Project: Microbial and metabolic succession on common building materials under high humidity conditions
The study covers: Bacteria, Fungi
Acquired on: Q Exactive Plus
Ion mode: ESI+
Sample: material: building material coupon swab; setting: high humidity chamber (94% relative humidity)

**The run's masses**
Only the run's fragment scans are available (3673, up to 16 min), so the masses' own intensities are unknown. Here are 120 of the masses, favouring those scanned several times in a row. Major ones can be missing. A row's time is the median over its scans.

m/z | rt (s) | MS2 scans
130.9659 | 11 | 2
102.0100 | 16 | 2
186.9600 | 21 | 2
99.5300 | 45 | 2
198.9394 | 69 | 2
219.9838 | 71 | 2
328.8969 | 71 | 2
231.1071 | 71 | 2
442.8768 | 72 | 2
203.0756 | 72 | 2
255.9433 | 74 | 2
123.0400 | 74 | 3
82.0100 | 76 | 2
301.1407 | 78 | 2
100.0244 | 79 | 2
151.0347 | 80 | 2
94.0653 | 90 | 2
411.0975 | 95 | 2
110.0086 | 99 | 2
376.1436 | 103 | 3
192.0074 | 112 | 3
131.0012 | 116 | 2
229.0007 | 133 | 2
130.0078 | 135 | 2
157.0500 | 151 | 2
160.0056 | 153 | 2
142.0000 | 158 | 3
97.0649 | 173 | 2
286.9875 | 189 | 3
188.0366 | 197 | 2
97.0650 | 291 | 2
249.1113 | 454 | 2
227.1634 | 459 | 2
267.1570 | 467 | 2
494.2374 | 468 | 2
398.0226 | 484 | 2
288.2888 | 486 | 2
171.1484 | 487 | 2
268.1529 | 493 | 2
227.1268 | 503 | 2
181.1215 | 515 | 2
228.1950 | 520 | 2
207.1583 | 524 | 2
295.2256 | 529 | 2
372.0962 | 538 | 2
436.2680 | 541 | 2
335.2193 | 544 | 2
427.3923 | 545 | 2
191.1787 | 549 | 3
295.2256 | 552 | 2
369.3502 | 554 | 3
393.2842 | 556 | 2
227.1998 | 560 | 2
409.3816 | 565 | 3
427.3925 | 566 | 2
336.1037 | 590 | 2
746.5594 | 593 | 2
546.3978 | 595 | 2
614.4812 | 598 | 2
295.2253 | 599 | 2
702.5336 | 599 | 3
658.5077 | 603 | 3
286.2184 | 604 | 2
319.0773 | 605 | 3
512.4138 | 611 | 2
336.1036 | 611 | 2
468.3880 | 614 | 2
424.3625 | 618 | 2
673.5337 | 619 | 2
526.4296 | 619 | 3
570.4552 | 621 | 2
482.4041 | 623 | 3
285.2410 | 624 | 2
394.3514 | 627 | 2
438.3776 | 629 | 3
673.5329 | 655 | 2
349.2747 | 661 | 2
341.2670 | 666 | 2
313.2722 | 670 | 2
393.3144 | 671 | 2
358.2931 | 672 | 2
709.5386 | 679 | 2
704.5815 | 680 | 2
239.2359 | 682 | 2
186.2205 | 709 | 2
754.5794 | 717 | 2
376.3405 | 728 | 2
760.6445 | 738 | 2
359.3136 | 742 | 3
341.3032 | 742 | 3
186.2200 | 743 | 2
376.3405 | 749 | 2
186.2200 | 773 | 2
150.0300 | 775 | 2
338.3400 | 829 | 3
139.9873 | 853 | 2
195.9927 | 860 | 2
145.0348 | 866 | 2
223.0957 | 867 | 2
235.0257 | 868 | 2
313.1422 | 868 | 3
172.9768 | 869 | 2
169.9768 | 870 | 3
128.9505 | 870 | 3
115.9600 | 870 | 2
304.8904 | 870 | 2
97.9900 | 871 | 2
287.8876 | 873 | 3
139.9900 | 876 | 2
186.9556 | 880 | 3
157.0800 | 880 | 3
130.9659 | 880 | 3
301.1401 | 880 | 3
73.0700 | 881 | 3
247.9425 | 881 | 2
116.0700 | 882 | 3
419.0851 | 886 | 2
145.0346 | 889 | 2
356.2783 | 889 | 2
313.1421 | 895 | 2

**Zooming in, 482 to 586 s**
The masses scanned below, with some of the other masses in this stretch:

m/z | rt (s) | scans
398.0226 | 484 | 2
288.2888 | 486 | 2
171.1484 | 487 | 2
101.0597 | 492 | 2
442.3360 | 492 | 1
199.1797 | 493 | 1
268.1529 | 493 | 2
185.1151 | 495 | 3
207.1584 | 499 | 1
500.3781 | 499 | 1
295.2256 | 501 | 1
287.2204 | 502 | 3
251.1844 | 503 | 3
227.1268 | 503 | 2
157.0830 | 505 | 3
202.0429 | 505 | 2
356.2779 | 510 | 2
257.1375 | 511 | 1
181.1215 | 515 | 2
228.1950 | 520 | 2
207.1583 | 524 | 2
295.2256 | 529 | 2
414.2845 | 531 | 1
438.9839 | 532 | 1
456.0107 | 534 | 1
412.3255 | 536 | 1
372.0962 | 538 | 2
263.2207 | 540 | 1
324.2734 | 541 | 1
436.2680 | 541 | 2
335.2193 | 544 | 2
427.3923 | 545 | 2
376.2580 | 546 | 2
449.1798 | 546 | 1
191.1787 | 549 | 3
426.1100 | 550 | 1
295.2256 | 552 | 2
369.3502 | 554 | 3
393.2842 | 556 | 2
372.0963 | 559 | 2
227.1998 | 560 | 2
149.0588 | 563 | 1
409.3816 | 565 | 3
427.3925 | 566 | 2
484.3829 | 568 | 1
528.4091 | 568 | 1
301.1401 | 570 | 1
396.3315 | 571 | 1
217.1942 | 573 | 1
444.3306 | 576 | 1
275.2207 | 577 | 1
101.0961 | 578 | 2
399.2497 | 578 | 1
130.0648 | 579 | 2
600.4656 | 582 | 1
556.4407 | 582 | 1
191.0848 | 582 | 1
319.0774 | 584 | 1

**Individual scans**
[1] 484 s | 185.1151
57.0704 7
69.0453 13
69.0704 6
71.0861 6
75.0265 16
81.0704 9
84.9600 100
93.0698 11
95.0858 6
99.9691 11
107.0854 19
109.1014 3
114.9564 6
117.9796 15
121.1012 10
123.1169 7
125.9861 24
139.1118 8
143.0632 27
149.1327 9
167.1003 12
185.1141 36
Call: Low-mass fragments fit 71.0861 C5H11+, 57.0704 C4H9+. No formula scored well. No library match.

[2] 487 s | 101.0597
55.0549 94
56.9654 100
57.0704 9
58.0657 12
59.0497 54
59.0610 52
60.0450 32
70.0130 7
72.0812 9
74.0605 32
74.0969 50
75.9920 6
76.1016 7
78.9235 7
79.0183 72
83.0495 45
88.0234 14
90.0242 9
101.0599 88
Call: C5H9O2+; most likely C5H8O2 as [M+H]+. No structure assigned.

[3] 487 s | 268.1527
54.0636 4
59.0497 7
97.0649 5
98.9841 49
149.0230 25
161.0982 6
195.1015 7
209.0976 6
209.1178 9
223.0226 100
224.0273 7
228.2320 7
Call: Low-mass fragments fit 97.0649 C6H9O+, 59.0497 C3H7O+. No formula scored well. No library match.

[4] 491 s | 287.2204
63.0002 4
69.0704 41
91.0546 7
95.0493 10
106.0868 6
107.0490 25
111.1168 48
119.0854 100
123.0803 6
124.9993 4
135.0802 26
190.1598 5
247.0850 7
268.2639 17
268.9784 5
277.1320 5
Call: Likely 2,2,4-Trimethyl-1,3-pentadienol diisobutyrate, CC(C)C(=O)OCC(C)(C)C(OC(=O)C(C)C)C(C)C (C16H30O4, [M+H]+).
Peak assignments: 69.0704 C5H9+ | 91.0546 C7H7+ | 95.0493 C6H7O+ | 107.0490 C7H7O+ | 111.1168 C8H15+ | 119.0854 C9H11+ | 123.0803 C8H11O+ | 135.0802 C9H11O+
Candidates for C16H30O4 [M+H]+, with the chance of each: 2,2,4-Trimethyl-1,3-pentadienol diisobutyrate, CC(C)C(=O)OCC(C)(C)C(OC(=O)C(C)C)C(C)C, p=80% | something else, p=20%

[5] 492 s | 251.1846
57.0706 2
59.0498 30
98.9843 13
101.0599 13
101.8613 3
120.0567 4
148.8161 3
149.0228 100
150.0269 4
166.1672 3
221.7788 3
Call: Ion formula probably C12H27O5+. The call may need more than this one scan. Some main peaks are unassigned, so the spectrum may be mixed.

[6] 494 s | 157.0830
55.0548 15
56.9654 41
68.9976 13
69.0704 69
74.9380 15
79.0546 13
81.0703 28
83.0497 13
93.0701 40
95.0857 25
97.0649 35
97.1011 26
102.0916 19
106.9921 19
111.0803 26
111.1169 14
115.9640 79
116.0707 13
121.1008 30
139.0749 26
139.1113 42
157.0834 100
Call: Ion formula probably C6H14NaO3+. This scan alone may not settle the call. Some main peaks are unassigned, so the spectrum may be mixed.

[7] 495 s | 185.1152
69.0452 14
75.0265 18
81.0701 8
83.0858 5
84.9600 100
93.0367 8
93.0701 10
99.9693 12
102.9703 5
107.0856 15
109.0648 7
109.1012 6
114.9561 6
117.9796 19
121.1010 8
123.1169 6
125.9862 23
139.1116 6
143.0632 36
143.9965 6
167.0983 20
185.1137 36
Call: Low-mass fragments fit 121.1010 C9H13+. No formula scored well. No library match.

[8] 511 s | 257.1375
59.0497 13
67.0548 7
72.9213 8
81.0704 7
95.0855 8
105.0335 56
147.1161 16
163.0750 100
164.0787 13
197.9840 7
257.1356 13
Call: Ion formula C13H21O5+; adduct and structure open. This ion alone may not settle the call.
Peak assignments: 59.0497 C3H7O+ | 67.0548 C5H7+ | 81.0704 C6H9+ | 95.0855 C7H11+ | 105.0335 C7H5O+ | 147.1161 C11H15+ | 163.0750 C10H11O2+ | 257.1356 C13H21O5+ (precursor)

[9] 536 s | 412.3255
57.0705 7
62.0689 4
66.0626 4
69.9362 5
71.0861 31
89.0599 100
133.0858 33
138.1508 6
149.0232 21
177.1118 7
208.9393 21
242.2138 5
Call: C20H46NO7+; most likely C20H42O7 as [M+NH4]+. No structure assigned. Likely class: Organooxygen compounds.
Peak assignments: 57.0705 C4H9+ | 71.0861 C5H11+ | 89.0599 C4H9O2+ | 133.0858 C6H13O3+ | 177.1118 C8H17O4+
Candidates for C20H42O7 [M+NH4]+, with the chance of each: CCCCCCCCOCCOCCOCCOCCOCCOCCO, p=47% | CCCCC(CC)COCCOCCOCCOCCOCCOCCO, p=4% | something else, p=49%

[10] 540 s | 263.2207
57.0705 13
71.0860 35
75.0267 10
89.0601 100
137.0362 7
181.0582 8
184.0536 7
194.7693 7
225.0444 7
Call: [M+H]+ of C14H30O4; best candidate, uncertain: 2-[2-(2-octoxyethoxy)ethoxy]ethanol, CCCCCCCCOCCOCCOCCO. Likely class: Organooxygen compounds.
Peak assignments: 57.0705 C4H9+ | 71.0860 C5H11+
Candidates for C14H30O4 [M+H]+, with the chance of each: 2-[2-(2-octoxyethoxy)ethoxy]ethanol, CCCCCCCCOCCOCCOCCO, p=64% | 2-[2-[2-(2-ethylhexoxy)ethoxy]ethoxy]ethanol, CCCCC(CC)COCCOCCOCCO, p=4% | something else, p=32%

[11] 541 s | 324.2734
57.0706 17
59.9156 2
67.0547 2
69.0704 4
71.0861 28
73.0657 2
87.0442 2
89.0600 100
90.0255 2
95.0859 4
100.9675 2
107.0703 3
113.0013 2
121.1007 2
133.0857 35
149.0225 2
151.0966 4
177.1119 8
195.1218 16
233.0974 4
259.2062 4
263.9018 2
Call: [M+NH4]+ of C16H34O5; best candidate, uncertain: CCCCCCCCOCCOCCOCCOCCO. Likely class: Organooxygen compounds.
Peak assignments: 57.0706 C4H9+ | 71.0861 C5H11+ | 89.0600 C4H9O2+ | 95.0859 C7H11+ | 133.0857 C6H13O3+ | 151.0966 C6H15O4+ | 177.1119 C8H17O4+ | 195.1218 C8H19O5+
Candidates for C16H34O5 [M+NH4]+, with the chance of each: CCCCCCCCOCCOCCOCCOCCO, p=62% | something else, p=38%

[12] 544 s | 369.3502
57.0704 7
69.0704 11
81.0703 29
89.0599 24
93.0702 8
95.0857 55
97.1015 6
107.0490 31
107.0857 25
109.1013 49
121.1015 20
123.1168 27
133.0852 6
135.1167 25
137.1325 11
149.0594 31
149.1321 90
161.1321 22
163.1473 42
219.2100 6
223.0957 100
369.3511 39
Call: Ion formula C27H45+; adduct and structure open. Likely class: Steroids and steroid derivatives.
Peak assignments: 57.0704 C4H9+ | 69.0704 C5H9+ | 81.0703 C6H9+ | 93.0702 C7H9+ | 95.0857 C7H11+ | 97.1015 C7H13+ | 107.0857 C8H11+ | 109.1013 C8H13+ | 121.1015 C9H13+ | 123.1168 C9H15+ | 135.1167 C10H15+ | 137.1325 C10H17+ | 149.1321 C11H17+ | 161.1321 C12H17+ | 163.1473 C12H19+ | 219.2100 C16H27+ | 369.3511 C27H45+ (precursor)

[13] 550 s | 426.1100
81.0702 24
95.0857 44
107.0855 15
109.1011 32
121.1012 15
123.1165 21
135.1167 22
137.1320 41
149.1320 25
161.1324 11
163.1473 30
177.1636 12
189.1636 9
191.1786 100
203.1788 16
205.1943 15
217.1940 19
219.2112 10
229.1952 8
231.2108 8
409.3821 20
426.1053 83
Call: Low-mass fragments fit 163.1473 C12H19+, 161.1324 C12H17+, 149.1320 C11H17+, 137.1320 C10H17+, 135.1167 C10H15+, 123.1165 C9H15+, 121.1012 C9H13+, 109.1011 C8H13+, 107.0855 C8H11+, 95.0857 C7H11+, 81.0702 C6H9+. No formula scored well. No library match.

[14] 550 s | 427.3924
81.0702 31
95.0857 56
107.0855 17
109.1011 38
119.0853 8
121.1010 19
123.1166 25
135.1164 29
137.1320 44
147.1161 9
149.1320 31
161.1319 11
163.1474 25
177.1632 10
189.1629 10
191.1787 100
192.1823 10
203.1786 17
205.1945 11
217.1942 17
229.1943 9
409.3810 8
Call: C30H51O+; most likely C30H50O as [M+H]+. No structure assigned. Likely class: Prenol lipids.
Peak assignments: 81.0702 C6H9+ | 95.0857 C7H11+ | 107.0855 C8H11+ | 109.1011 C8H13+ | 119.0853 C9H11+ | 121.1010 C9H13+ | 123.1166 C9H15+ | 135.1164 C10H15+ | 137.1320 C10H17+ | 147.1161 C11H15+ | 149.1320 C11H17+ | 161.1319 C12H17+ | 163.1474 C12H19+ | 177.1632 C13H21+ | 189.1629 C14H21+ | 191.1787 C14H23+ | 203.1786 C15H23+ | 205.1945 C15H25+ | 217.1942 C16H25+ | 229.1943 C17H25+ | 409.3810 C30H49+
Candidates for C30H50O [M+H]+, with the chance of each: Friedelin, CC1C(=O)CCC2C1(C)CCC1C2(C)CCC2(C)C3CC(C)(C)CCC3(C)CCC12C, p=48% | Germanicol, CC1(C)C=C2C3CCC4C5(C)CCC(O)C(C)(C)C5CCC4(C)C3(C)CCC2(C)CC1, p=8% | CC1C(=O)CCC2C1(C)CCC1(C)C3(C)CCC4(C)CCC(C)(C)CC4C3CCC21C, p=5% | CC1CC(C)(C)CC2C1CCC1(C)C3CCC4(C)C(C)C(=O)CCC4C3(C)CCC21C, p=3% | something else, p=36%

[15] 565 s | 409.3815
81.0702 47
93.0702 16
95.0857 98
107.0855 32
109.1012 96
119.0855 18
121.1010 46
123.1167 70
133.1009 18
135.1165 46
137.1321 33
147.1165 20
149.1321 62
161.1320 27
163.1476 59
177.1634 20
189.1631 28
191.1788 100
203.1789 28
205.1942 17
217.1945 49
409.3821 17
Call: Ion formula C30H49+; adduct and structure open.
Peak assignments: 81.0702 C6H9+ | 93.0702 C7H9+ | 95.0857 C7H11+ | 107.0855 C8H11+ | 109.1012 C8H13+ | 119.0855 C9H11+ | 121.1010 C9H13+ | 123.1167 C9H15+ | 133.1009 C10H13+ | 135.1165 C10H15+ | 137.1321 C10H17+ | 147.1165 C11H15+ | 149.1321 C11H17+ | 161.1320 C12H17+ | 163.1476 C12H19+ | 177.1634 C13H21+ | 189.1631 C14H21+ | 191.1788 C14H23+ | 203.1789 C15H23+ | 205.1942 C15H25+ | 217.1945 C16H25+ | 409.3821 C30H49+ (precursor)

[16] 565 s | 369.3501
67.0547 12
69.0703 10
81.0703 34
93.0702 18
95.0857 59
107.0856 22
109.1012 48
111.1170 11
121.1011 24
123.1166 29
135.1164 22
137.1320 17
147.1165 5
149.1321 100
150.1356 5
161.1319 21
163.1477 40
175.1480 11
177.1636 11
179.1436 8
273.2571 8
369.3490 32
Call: Ion formula C27H45+; adduct and structure open. Likely class: Steroids and steroid derivatives.
Peak assignments: 67.0547 C5H7+ | 69.0703 C5H9+ | 81.0703 C6H9+ | 93.0702 C7H9+ | 95.0857 C7H11+ | 107.0856 C8H11+ | 109.1012 C8H13+ | 111.1170 C8H15+ | 121.1011 C9H13+ | 123.1166 C9H15+ | 135.1164 C10H15+ | 137.1320 C10H17+ | 147.1165 C11H15+ | 149.1321 C11H17+ | 161.1319 C12H17+ | 163.1477 C12H19+ | 175.1480 C13H19+ | 177.1636 C13H21+ | 273.2571 C20H33+ | 369.3490 C27H45+ (precursor)

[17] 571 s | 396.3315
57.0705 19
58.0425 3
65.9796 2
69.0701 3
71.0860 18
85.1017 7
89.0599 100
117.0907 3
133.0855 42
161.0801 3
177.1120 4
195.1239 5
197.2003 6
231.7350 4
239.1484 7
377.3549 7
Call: C20H46NO6+; most likely C20H42O6 as [M+NH4]+. No structure assigned. Likely class: Organooxygen compounds.
Peak assignments: 57.0705 C4H9+ | 71.0860 C5H11+ | 85.1017 C6H13+ | 89.0599 C4H9O2+ | 133.0855 C6H13O3+ | 177.1120 C8H17O4+ | 239.1484 C10H23O6+
Candidates for C20H42O6 [M+NH4]+, with the chance of each: 2-[2-[2-[2-(2-decoxyethoxy)ethoxy]ethoxy]ethoxy]ethanol, CCCCCCCCCCOCCOCCOCCOCCOCCO, p=52% | CCCCC(C)CCCCOCCOCCOCCOCCOCCO, p=6% | CCCCCCC(C)CCOCCOCCOCCOCCOCCO, p=5% | CC(C)CCCCCCCOCCOCCOCCOCCOCCO, p=4% | CCCCCC(C)CCCOCCOCCOCCOCCOCCO, p=4% | something else, p=29%

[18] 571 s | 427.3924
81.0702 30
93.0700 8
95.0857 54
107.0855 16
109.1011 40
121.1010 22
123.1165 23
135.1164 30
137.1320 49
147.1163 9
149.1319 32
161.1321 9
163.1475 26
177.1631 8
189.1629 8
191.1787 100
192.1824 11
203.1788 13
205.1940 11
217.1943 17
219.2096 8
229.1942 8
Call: C30H51O+; most likely C30H50O as [M+H]+. No structure assigned. Likely class: Prenol lipids.
Peak assignments: 81.0702 C6H9+ | 93.0700 C7H9+ | 95.0857 C7H11+ | 107.0855 C8H11+ | 109.1011 C8H13+ | 121.1010 C9H13+ | 123.1165 C9H15+ | 135.1164 C10H15+ | 137.1320 C10H17+ | 147.1163 C11H15+ | 149.1319 C11H17+ | 161.1321 C12H17+ | 163.1475 C12H19+ | 177.1631 C13H21+ | 189.1629 C14H21+ | 191.1787 C14H23+ | 203.1788 C15H23+ | 205.1940 C15H25+ | 217.1943 C16H25+ | 219.2096 C16H27+ | 229.1942 C17H25+
Candidates for C30H50O [M+H]+, with the chance of each: Friedelin, CC1C(=O)CCC2C1(C)CCC1C2(C)CCC2(C)C3CC(C)(C)CCC3(C)CCC12C, p=48% | Germanicol, CC1(C)C=C2C3CCC4C5(C)CCC(O)C(C)(C)C5CCC4(C)C3(C)CCC2(C)CC1, p=8% | CC1C(=O)CCC2C1(C)CCC1(C)C3(C)CCC4(C)CCC(C)(C)CC4C3CCC21C, p=5% | CC1CC(C)(C)CC2C1CCC1(C)C3CCC4(C)C(C)C(=O)CCC4C3(C)CCC21C, p=3% | something else, p=36%

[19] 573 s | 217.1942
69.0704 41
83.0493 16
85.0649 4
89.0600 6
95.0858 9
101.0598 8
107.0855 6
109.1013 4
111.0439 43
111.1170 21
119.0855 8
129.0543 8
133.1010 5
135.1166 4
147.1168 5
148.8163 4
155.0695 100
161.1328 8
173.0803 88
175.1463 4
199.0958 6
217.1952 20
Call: Ion formula probably C16H25+. The call may need more than this one scan. Some main peaks are unassigned, so the spectrum may be mixed.

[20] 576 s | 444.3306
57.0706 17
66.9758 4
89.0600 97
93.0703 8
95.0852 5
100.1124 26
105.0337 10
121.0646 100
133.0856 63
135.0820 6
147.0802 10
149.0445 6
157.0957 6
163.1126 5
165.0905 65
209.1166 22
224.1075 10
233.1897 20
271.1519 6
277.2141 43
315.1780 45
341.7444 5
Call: Ion formula C24H46NO6+; adduct and structure open. Likely class: Benzene and substituted derivatives.
Peak assignments: 57.0706 C4H9+ | 93.0703 C7H9+ | 95.0852 C7H11+ | 105.0337 C7H5O+ | 121.0646 C8H9O+ | 147.0802 C10H11O+ | 149.0445 C5H9O5+ | 165.0905 C10H13O2+ | 209.1166 C12H17O3+ | 233.1897 C16H25O+ | 271.1519 C14H23O5+ | 315.1780 C16H27O6+

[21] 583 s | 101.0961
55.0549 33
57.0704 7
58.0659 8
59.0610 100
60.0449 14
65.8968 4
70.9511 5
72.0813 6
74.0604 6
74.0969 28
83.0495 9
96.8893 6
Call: Ion formula probably C6H13O+. Some main peaks are unassigned, so the spectrum may be mixed.

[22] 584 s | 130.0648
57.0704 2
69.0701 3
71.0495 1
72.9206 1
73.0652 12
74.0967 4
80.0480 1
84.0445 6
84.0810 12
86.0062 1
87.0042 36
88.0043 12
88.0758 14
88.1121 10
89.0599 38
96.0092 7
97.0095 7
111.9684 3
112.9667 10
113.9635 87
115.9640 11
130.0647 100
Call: Ion formula probably C9H8N+. The call may need more than this one scan. Some main peaks are unassigned, so the spectrum may be mixed.

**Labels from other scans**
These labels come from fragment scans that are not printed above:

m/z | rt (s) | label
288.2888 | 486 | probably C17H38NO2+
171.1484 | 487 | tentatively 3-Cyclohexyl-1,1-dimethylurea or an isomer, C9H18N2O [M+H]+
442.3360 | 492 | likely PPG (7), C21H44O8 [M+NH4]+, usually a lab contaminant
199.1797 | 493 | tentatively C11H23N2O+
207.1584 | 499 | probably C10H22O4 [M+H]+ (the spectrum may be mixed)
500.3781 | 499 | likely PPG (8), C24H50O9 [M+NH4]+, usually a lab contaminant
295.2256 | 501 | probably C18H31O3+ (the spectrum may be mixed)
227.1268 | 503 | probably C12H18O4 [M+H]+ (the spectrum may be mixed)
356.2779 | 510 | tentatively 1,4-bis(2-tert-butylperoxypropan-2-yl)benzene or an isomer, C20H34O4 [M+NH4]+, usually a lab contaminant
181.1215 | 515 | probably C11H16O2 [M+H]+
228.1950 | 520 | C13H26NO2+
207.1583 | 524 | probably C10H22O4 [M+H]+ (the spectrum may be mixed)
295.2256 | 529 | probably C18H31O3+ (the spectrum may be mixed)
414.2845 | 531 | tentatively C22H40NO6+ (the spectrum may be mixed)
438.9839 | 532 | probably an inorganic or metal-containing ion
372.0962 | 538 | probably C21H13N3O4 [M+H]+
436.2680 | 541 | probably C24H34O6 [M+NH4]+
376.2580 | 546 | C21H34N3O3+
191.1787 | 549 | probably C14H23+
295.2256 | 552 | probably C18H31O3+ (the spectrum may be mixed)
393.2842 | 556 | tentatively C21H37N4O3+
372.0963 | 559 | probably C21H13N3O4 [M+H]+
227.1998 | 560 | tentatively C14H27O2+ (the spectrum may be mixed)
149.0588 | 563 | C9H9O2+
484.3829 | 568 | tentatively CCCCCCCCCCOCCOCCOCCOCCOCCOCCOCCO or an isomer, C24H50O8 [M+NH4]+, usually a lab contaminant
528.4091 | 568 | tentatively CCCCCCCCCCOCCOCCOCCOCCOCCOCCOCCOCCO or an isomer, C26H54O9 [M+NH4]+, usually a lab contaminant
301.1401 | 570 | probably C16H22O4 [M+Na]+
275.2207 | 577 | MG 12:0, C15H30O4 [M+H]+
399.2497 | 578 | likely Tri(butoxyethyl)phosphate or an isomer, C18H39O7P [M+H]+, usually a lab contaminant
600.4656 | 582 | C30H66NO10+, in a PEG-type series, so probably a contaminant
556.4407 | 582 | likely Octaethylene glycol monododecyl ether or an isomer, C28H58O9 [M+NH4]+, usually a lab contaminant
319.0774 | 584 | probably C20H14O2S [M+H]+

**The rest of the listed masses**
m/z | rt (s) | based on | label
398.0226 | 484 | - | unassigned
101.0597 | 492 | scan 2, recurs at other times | probably C5H8O2 [M+H]+ (perhaps background, or a peak's tail)
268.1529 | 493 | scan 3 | unassigned
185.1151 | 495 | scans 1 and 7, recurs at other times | unassigned (perhaps background, or a peak's tail)
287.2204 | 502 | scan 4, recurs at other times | likely 2,2,4-Trimethyl-1,3-pentadienol diisobutyrate, C16H30O4 [M+H]+, usually a lab contaminant (perhaps background, or a peak's tail)
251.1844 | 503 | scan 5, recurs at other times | tentatively C12H27O5+ (the spectrum may be mixed) (perhaps background, or a peak's tail)
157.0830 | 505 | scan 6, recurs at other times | tentatively C6H14NaO3+ (the spectrum may be mixed) (perhaps background, or a peak's tail)
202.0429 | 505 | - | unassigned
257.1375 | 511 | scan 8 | probably C13H21O5+
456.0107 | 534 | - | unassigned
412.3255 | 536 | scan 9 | probably C20H42O7 [M+NH4]+
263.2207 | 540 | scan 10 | tentatively 2-[2-(2-octoxyethoxy)ethoxy]ethanol, C14H30O4 [M+H]+, usually a lab contaminant
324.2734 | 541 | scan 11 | tentatively CCCCCCCCOCCOCCOCCOCCO, C16H34O5 [M+NH4]+, usually a lab contaminant
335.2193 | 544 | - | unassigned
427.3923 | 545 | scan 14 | probably C30H50O [M+H]+
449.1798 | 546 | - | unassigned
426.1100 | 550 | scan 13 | unassigned
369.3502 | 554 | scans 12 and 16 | C27H45+
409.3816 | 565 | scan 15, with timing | probably [M+H-H2O]+ of the molecule that gives 427.3925 (C30H50O)
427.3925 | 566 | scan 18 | probably C30H50O [M+H]+
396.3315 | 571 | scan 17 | probably C20H42O6 [M+NH4]+, in a PEG-type series, so probably a contaminant
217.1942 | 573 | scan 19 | tentatively C16H25+ (the spectrum may be mixed)
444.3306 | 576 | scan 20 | C24H46NO6+
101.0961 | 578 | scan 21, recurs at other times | tentatively C6H13O+ (the spectrum may be mixed) (perhaps background, or a peak's tail)
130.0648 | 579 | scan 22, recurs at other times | tentatively C9H8N+ (the spectrum may be mixed) (perhaps background, or a peak's tail)
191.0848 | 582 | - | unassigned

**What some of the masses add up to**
- At 566 s, 2 masses probably come from one molecule, C30H50O: 427.3925 [M+H]+ and 409.3816 [M+H-H2O]+.